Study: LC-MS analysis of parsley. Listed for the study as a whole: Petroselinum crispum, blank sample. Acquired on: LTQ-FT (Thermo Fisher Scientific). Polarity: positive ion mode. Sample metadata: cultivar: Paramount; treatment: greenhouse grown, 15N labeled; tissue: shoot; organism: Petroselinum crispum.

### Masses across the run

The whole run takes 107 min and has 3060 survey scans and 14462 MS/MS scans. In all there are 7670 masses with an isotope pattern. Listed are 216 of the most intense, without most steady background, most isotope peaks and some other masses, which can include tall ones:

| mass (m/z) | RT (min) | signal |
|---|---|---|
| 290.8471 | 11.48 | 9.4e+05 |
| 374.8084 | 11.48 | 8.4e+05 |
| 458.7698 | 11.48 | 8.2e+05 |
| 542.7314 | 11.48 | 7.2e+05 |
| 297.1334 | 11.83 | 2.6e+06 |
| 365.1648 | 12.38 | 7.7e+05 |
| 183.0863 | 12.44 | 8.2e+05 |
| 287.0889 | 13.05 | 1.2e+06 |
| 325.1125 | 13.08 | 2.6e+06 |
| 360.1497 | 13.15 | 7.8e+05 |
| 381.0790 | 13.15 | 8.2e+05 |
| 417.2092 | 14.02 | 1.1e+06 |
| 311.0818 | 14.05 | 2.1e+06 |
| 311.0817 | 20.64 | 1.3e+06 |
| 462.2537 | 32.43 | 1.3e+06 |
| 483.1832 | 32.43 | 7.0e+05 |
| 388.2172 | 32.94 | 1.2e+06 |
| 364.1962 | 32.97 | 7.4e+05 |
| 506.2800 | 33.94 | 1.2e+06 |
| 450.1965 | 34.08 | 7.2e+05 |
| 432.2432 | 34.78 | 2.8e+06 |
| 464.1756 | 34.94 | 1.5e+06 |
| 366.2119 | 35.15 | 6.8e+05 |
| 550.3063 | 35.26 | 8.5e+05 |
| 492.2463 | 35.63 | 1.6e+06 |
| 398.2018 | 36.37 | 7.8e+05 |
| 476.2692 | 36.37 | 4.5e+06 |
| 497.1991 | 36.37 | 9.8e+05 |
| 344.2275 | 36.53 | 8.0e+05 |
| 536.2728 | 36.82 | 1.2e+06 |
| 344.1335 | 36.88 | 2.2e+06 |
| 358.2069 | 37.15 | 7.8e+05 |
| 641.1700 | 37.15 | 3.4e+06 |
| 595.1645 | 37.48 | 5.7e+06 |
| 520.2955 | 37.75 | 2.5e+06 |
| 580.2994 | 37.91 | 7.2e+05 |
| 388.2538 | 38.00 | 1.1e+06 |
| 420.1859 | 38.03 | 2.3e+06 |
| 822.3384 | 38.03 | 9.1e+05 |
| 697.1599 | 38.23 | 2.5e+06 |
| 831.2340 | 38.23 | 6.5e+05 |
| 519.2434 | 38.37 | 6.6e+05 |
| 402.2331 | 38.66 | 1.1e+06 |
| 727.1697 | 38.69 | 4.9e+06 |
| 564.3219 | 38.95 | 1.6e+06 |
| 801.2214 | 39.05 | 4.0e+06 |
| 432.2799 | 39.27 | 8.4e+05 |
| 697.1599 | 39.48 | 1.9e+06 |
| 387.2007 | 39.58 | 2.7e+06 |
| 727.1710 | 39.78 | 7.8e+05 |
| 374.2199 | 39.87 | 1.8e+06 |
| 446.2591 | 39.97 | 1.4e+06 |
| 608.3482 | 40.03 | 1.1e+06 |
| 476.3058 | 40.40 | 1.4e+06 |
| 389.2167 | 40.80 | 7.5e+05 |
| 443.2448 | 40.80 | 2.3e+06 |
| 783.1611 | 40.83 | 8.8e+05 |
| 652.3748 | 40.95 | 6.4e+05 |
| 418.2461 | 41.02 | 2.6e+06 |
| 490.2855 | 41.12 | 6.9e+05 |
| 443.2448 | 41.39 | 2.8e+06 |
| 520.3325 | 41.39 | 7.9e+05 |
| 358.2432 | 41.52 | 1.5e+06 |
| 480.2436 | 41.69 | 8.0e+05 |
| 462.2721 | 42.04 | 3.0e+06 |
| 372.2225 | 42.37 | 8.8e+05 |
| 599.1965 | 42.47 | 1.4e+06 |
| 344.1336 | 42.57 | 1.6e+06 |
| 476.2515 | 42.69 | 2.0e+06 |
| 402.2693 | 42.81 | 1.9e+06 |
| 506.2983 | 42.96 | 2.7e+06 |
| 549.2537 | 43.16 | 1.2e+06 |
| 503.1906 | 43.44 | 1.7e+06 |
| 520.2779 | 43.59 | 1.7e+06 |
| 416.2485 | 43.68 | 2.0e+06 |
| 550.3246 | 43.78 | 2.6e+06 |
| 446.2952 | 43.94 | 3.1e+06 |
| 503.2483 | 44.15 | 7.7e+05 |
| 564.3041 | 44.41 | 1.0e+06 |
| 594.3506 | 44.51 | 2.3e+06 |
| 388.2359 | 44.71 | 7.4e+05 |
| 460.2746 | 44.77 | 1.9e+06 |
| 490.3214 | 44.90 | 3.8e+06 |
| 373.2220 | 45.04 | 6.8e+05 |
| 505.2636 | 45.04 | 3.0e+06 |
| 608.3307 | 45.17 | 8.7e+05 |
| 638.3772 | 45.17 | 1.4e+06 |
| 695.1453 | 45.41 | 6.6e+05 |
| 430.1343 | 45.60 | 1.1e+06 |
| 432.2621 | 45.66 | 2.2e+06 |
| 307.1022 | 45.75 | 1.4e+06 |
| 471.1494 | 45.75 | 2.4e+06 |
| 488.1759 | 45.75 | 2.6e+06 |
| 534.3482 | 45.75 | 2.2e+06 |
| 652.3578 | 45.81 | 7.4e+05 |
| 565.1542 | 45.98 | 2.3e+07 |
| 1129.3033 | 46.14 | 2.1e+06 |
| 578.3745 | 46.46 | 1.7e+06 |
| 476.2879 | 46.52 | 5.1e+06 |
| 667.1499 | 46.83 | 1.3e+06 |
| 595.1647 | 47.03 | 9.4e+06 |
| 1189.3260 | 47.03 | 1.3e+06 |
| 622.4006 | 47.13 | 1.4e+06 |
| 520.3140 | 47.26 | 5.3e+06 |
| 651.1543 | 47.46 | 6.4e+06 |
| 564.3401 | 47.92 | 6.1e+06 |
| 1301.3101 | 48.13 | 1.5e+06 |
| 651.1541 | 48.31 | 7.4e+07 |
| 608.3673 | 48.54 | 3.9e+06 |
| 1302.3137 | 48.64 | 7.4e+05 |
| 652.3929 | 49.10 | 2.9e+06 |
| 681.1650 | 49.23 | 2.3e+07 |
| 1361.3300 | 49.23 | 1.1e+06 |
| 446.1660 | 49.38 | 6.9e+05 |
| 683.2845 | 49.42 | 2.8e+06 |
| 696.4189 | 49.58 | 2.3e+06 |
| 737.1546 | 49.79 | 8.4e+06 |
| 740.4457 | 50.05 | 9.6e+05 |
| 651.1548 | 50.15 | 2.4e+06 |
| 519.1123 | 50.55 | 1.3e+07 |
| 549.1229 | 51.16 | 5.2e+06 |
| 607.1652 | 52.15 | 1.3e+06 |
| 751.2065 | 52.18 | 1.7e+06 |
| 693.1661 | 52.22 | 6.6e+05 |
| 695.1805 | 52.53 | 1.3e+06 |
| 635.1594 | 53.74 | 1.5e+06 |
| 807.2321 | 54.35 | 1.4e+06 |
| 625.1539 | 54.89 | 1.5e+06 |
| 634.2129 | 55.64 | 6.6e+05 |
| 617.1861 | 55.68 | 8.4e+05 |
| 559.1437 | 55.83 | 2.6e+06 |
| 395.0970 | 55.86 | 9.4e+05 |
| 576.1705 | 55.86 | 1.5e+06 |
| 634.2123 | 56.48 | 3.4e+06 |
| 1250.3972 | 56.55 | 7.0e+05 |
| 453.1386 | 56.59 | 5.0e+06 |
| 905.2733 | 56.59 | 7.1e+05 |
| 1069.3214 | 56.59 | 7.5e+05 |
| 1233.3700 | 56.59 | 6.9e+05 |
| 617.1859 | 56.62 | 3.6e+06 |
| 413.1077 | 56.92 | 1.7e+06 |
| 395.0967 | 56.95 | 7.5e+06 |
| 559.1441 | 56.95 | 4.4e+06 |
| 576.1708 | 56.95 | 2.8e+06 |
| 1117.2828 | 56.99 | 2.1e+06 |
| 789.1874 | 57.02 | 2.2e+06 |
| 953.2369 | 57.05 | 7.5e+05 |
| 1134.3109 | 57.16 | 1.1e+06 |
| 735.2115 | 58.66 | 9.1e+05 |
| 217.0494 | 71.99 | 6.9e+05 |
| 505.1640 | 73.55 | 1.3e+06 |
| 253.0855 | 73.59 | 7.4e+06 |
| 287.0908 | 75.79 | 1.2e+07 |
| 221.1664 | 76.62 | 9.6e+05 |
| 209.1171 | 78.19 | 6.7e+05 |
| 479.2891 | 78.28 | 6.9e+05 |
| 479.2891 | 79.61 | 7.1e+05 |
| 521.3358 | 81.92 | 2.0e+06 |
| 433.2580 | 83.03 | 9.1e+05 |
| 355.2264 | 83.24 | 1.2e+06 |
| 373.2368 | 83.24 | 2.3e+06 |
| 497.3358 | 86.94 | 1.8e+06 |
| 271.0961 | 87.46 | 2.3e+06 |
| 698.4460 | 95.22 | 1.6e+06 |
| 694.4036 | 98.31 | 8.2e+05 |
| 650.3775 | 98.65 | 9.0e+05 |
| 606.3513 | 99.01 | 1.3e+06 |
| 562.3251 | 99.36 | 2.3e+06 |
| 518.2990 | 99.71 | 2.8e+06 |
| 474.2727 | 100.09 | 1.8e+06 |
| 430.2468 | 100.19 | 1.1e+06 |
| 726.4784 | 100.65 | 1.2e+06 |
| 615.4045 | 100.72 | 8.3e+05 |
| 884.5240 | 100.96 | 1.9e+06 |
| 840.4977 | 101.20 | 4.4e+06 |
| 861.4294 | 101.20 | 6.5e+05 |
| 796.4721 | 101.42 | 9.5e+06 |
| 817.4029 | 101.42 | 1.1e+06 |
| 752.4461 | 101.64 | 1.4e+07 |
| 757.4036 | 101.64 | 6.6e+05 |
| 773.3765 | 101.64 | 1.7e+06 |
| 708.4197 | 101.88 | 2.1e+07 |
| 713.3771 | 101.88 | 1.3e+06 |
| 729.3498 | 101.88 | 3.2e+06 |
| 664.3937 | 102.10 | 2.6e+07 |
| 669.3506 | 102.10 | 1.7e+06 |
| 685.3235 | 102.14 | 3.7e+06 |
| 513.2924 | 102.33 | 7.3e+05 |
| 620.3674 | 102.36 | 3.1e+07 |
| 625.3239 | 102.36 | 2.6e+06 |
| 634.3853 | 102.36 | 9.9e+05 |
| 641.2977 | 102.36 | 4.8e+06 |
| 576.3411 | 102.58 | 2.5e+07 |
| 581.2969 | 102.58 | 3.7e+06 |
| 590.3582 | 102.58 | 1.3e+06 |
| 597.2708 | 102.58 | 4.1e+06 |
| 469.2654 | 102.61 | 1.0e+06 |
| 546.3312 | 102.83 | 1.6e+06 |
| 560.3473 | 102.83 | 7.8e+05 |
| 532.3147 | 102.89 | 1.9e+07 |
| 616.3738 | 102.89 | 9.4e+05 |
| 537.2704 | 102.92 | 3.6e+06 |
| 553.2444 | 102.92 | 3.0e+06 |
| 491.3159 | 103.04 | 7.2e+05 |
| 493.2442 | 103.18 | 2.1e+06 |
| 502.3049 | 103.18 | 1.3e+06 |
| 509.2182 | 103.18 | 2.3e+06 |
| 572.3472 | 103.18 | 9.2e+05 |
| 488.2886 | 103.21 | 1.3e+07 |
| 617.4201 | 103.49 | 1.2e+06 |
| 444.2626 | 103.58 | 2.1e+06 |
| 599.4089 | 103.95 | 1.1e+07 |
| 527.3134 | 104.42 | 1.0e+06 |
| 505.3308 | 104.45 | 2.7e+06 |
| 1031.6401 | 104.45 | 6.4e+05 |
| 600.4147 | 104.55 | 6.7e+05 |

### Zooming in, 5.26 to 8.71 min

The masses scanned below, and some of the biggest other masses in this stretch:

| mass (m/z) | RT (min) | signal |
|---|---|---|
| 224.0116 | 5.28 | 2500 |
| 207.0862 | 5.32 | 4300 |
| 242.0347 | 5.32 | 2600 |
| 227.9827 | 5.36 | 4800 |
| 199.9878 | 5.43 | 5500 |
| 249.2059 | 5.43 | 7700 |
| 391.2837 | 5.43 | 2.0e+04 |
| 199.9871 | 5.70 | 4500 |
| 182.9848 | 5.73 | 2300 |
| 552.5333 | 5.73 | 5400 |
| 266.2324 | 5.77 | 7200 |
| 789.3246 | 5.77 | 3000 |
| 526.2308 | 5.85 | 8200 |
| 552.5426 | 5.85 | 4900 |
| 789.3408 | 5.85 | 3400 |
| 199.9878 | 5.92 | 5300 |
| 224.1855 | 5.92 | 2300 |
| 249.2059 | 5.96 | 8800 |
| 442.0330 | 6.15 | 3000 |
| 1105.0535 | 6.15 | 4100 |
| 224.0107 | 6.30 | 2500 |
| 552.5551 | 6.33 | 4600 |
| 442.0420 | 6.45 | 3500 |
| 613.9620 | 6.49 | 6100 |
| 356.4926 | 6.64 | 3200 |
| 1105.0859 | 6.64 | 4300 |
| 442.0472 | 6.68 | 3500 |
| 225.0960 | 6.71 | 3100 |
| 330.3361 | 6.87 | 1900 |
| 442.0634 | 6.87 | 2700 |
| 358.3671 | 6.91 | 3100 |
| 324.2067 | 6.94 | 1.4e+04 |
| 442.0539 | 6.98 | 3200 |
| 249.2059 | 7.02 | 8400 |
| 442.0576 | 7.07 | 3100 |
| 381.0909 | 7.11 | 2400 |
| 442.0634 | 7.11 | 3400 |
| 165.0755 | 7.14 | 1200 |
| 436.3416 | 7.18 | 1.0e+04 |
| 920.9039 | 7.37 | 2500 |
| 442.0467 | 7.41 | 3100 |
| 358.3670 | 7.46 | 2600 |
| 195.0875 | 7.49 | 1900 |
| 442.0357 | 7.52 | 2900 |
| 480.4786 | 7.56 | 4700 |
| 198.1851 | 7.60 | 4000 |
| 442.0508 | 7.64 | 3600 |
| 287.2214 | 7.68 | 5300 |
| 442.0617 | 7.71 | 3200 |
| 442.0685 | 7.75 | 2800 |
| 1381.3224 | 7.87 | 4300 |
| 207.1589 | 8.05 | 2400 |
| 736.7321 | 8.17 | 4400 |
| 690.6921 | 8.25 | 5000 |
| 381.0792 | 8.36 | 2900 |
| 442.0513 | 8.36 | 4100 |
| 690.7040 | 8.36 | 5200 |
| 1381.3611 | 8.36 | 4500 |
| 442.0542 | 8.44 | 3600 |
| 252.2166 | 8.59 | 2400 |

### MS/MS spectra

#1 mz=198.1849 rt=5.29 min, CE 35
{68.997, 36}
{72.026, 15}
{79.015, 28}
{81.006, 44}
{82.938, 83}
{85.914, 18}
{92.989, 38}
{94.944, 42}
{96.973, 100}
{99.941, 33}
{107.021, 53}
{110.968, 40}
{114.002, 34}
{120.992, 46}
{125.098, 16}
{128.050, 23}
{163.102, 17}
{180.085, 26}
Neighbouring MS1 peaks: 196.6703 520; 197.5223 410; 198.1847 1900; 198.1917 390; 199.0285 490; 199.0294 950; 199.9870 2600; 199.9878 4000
Ion formula probably C12H24NO+. A better scan would help confirm this. Much of the strong signal is not assigned to this ion.

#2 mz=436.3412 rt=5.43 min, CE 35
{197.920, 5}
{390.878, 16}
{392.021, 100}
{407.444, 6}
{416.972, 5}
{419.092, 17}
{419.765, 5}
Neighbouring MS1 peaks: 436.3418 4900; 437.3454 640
Ion formula probably C26H46NO4+. A better scan would help confirm this. Much of the strong signal is not assigned to this ion.

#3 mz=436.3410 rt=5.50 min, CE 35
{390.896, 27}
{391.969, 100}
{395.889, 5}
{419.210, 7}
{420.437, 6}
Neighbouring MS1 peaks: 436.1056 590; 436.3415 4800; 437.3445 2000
Ion formula probably C26H46NO4+. A better scan would help confirm this. Much of the strong signal is not assigned to this ion.

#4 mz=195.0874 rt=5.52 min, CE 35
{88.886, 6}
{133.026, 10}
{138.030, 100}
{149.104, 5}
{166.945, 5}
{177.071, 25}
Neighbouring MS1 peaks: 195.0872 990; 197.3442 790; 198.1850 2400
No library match. Candidate ion formulas, none certain: C8H11N4O2+ 0.09.

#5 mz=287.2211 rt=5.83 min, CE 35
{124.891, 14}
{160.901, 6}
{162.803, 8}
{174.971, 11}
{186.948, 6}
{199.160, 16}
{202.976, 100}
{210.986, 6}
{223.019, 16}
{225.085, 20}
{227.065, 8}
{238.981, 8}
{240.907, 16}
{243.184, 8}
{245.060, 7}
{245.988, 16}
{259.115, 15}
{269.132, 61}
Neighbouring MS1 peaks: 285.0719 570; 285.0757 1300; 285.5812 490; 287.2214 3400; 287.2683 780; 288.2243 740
Ion formula probably C16H31O4+. A better scan would help confirm this. Much of the strong signal is not assigned to this ion.

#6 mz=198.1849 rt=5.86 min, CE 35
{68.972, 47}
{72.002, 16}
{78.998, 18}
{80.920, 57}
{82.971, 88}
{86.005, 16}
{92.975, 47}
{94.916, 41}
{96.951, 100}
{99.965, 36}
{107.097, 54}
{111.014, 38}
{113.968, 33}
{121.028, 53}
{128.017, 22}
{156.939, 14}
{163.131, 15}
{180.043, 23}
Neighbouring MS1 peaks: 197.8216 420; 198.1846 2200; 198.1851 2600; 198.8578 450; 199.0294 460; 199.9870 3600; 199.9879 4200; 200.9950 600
Ion formula probably C12H24NO+. Much of the strong signal is not assigned to this ion. The spectrum may be mixed.

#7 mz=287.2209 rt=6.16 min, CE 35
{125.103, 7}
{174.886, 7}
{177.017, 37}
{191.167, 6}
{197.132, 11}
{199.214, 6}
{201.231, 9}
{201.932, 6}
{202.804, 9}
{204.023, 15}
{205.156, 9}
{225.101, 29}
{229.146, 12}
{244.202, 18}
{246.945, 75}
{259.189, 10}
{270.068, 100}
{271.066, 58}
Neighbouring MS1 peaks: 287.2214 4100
Ion formula probably C16H31O4+. A better scan would help confirm this. Much of the strong signal is not assigned to this ion.

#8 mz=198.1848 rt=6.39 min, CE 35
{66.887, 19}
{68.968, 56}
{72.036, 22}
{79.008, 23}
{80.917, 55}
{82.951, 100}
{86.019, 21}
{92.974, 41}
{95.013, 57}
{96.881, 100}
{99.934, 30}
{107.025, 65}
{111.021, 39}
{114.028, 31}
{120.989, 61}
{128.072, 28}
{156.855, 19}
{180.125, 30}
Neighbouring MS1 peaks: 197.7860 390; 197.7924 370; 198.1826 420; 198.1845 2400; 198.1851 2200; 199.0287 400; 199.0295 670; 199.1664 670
Ion formula probably C12H24NO+. Much of the strong signal is not assigned to this ion. The spectrum may be mixed.

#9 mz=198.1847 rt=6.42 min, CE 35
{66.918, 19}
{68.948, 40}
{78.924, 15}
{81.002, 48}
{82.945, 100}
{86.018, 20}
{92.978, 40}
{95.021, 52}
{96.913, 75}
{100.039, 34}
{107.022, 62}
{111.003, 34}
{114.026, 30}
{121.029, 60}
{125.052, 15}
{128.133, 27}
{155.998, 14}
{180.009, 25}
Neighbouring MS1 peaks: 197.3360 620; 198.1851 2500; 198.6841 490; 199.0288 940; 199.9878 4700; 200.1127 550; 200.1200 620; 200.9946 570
Ion formula probably C12H24NO+. A better scan would help confirm this. Much of the strong signal is not assigned to this ion.

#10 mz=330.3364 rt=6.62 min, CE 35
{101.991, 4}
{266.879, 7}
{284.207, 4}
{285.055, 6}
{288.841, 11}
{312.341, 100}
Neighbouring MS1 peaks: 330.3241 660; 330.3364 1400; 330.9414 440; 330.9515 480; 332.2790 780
Ion formula probably C20H44NO2+. Much of the strong signal is not assigned to this ion. The spectrum may be mixed.

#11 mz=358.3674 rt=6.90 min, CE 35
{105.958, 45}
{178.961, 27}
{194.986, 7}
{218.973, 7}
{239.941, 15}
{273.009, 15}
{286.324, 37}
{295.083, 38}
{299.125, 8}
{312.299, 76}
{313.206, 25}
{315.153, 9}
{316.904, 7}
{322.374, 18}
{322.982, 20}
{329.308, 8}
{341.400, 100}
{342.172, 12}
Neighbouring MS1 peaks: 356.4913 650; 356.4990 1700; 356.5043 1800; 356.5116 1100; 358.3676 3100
Ion formula probably C22H48NO2+. A better scan would help confirm this. Much of the strong signal is not assigned to this ion.

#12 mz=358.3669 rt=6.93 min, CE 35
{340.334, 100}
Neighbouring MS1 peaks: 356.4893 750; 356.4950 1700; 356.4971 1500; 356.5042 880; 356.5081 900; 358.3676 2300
Ion formula probably C22H48NO2+. A better scan would help confirm this.
Possible structures for C22H44O2 [M+NH4]+ (probability):
  Butyl stearate, CCCCCCCCCCCCCCCCCC(=O)OCCCC, p=0.19
  behenic-acid, CCCCCCCCCCCCCCCCCCCCCC(=O)O, p=0.03
  none of these, p=0.78

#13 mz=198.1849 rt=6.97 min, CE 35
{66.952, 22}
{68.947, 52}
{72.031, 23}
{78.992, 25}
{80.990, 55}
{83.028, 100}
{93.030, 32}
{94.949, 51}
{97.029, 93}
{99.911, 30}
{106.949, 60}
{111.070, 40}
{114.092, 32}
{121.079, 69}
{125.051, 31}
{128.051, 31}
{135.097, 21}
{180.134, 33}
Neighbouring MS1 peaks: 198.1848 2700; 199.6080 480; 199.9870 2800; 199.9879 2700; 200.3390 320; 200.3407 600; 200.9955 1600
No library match. No formula scored well.

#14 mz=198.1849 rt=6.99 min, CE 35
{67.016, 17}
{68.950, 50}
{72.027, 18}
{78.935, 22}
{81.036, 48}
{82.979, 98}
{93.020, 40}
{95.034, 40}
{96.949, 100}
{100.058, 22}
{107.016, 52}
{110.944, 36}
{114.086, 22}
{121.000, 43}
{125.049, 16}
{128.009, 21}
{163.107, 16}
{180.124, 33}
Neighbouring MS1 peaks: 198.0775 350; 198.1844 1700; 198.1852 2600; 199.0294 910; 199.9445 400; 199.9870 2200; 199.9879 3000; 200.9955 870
Ion formula probably C12H24NO+. Much of the strong signal is not assigned to this ion.

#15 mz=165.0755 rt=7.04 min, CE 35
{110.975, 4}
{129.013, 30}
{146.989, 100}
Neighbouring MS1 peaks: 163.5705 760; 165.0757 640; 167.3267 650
Ion formula probably C6H13O5+. Much of the strong signal is not assigned to this ion.

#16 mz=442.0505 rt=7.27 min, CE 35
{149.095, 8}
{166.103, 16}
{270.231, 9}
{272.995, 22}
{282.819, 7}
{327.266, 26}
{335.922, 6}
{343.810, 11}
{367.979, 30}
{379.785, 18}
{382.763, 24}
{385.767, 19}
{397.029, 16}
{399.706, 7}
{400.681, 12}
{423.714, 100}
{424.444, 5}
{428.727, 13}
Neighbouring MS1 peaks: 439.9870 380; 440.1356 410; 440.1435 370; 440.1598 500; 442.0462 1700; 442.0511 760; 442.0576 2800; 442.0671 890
Likely inorganic or metal-containing ion. The spectrum may be mixed.

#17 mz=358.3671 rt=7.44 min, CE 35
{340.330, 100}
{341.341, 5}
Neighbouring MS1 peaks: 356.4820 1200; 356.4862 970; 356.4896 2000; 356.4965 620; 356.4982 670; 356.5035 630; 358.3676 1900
Ion formula probably C22H48NO2+. Much of the strong signal is not assigned to this ion.

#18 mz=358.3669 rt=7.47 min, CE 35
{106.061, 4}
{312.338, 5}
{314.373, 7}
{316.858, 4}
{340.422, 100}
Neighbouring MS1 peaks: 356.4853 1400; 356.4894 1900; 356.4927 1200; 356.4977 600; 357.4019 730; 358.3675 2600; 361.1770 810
Ion formula probably C22H48NO2+. Much of the strong signal is not assigned to this ion.

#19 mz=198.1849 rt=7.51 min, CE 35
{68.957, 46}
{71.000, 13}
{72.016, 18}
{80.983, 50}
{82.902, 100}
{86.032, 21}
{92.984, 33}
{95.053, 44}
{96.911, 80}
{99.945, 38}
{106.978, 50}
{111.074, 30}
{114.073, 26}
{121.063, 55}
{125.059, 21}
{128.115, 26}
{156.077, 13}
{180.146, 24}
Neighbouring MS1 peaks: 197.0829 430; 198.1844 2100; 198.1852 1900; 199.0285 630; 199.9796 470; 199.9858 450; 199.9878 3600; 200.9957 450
Ion formula probably C12H24NO+. Much of the strong signal is not assigned to this ion.

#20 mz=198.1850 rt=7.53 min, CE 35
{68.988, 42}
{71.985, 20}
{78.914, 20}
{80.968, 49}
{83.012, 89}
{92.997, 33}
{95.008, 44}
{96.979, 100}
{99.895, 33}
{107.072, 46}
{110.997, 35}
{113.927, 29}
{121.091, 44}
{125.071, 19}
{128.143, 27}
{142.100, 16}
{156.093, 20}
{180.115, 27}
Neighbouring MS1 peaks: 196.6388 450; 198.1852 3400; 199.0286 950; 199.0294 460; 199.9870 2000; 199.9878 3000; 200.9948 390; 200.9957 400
Ion formula probably C12H24NO+. Much of the strong signal is not assigned to this ion.

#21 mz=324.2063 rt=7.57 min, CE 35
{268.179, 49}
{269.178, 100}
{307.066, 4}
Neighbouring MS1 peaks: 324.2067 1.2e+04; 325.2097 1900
Ion formula probably C20H26N3O+. A better scan would help confirm this.
Assigned peaks:
  269.178 C18H23NO+•

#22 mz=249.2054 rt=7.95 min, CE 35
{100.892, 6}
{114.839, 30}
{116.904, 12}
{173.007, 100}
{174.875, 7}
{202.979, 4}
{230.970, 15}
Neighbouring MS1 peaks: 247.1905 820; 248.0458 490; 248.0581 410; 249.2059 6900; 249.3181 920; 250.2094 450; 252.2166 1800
Likely inorganic or metal-containing ion. A better scan would help confirm this.

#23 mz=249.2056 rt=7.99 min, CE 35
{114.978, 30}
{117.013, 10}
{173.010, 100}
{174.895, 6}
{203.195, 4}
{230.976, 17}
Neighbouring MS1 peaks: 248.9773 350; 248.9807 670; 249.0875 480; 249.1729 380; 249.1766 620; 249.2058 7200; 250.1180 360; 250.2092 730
Likely inorganic or metal-containing ion. A better scan would help confirm this.

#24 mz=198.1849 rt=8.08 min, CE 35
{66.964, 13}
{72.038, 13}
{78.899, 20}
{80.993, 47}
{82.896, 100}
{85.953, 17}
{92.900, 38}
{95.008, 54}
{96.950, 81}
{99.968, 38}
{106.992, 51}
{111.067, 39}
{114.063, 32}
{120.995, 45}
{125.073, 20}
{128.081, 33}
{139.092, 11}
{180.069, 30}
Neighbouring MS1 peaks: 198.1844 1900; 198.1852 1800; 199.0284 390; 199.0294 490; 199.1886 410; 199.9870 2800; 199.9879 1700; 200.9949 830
Ion formula probably C12H24NO+. Much of the strong signal is not assigned to this ion.

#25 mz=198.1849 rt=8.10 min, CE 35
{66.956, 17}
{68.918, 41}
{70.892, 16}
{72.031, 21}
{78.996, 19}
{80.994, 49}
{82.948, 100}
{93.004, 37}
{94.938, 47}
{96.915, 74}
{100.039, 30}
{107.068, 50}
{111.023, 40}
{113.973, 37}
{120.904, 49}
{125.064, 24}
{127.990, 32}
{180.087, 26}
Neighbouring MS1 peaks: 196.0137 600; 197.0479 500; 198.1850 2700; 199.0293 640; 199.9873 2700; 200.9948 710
Ion formula probably C12H24NO+. Much of the strong signal is not assigned to this ion.

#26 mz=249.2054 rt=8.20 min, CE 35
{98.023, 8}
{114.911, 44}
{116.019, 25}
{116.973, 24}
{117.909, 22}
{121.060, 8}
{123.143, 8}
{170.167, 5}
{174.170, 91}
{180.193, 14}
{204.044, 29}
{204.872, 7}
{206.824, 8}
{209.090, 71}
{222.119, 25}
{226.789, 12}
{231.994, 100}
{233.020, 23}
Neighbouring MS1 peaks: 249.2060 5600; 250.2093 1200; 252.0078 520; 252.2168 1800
Likely inorganic or metal-containing ion. A better scan would help confirm this.

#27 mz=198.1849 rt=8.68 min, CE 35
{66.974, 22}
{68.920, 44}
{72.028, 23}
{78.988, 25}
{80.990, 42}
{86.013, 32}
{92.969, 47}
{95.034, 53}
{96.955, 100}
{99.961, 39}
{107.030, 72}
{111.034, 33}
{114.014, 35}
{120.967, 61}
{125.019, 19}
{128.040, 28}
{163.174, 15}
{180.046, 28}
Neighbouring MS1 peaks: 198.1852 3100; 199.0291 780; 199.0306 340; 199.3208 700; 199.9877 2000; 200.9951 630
Ion formula probably C12H24NO+. A better scan would help confirm this. Much of the strong signal is not assigned to this ion.

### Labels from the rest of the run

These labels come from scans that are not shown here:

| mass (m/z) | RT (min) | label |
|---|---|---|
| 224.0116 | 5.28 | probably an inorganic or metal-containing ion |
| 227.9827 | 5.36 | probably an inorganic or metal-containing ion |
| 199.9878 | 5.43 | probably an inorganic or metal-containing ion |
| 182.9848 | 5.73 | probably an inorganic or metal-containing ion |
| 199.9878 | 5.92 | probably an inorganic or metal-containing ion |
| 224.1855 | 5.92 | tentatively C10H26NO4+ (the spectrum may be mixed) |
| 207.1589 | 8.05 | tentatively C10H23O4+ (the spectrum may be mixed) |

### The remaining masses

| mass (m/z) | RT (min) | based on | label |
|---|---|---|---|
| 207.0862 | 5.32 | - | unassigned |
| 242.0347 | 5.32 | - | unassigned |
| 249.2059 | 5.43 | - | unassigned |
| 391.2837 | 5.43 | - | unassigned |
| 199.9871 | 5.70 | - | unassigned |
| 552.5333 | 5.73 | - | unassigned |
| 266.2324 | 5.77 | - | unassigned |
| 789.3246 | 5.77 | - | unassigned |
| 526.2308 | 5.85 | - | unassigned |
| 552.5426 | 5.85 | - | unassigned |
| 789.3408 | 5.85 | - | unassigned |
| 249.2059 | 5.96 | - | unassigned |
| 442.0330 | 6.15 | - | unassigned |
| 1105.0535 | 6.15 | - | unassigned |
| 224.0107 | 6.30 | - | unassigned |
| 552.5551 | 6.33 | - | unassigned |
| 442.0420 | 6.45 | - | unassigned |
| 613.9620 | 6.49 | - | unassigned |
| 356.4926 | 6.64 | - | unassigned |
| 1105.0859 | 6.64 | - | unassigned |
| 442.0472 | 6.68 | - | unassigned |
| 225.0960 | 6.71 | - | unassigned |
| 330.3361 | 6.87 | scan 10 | tentatively C20H44NO2+ (the spectrum may be mixed) |
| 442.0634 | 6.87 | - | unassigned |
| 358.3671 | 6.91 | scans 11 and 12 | tentatively C22H48NO2+ (the spectrum may be mixed) |
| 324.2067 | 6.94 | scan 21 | tentatively C20H26N3O+ |
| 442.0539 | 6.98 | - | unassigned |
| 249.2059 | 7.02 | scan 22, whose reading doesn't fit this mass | unassigned |
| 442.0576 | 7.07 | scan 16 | probably an inorganic or metal-containing ion |
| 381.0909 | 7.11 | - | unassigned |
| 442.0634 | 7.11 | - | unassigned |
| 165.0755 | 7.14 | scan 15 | tentatively C6H13O5+ (the spectrum may be mixed) |
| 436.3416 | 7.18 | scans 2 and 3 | tentatively C26H46NO4+ (the spectrum may be mixed) |
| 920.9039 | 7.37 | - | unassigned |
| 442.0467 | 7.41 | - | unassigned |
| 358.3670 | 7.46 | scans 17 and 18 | tentatively C22H48NO2+ (the spectrum may be mixed) |
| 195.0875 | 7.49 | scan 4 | unassigned |
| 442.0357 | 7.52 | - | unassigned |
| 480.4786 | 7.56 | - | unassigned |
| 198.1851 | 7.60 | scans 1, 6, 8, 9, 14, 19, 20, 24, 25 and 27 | tentatively C12H24NO+ (the spectrum may be mixed) |
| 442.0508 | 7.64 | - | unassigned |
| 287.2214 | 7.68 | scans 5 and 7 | tentatively C16H31O4+ (the spectrum may be mixed) |
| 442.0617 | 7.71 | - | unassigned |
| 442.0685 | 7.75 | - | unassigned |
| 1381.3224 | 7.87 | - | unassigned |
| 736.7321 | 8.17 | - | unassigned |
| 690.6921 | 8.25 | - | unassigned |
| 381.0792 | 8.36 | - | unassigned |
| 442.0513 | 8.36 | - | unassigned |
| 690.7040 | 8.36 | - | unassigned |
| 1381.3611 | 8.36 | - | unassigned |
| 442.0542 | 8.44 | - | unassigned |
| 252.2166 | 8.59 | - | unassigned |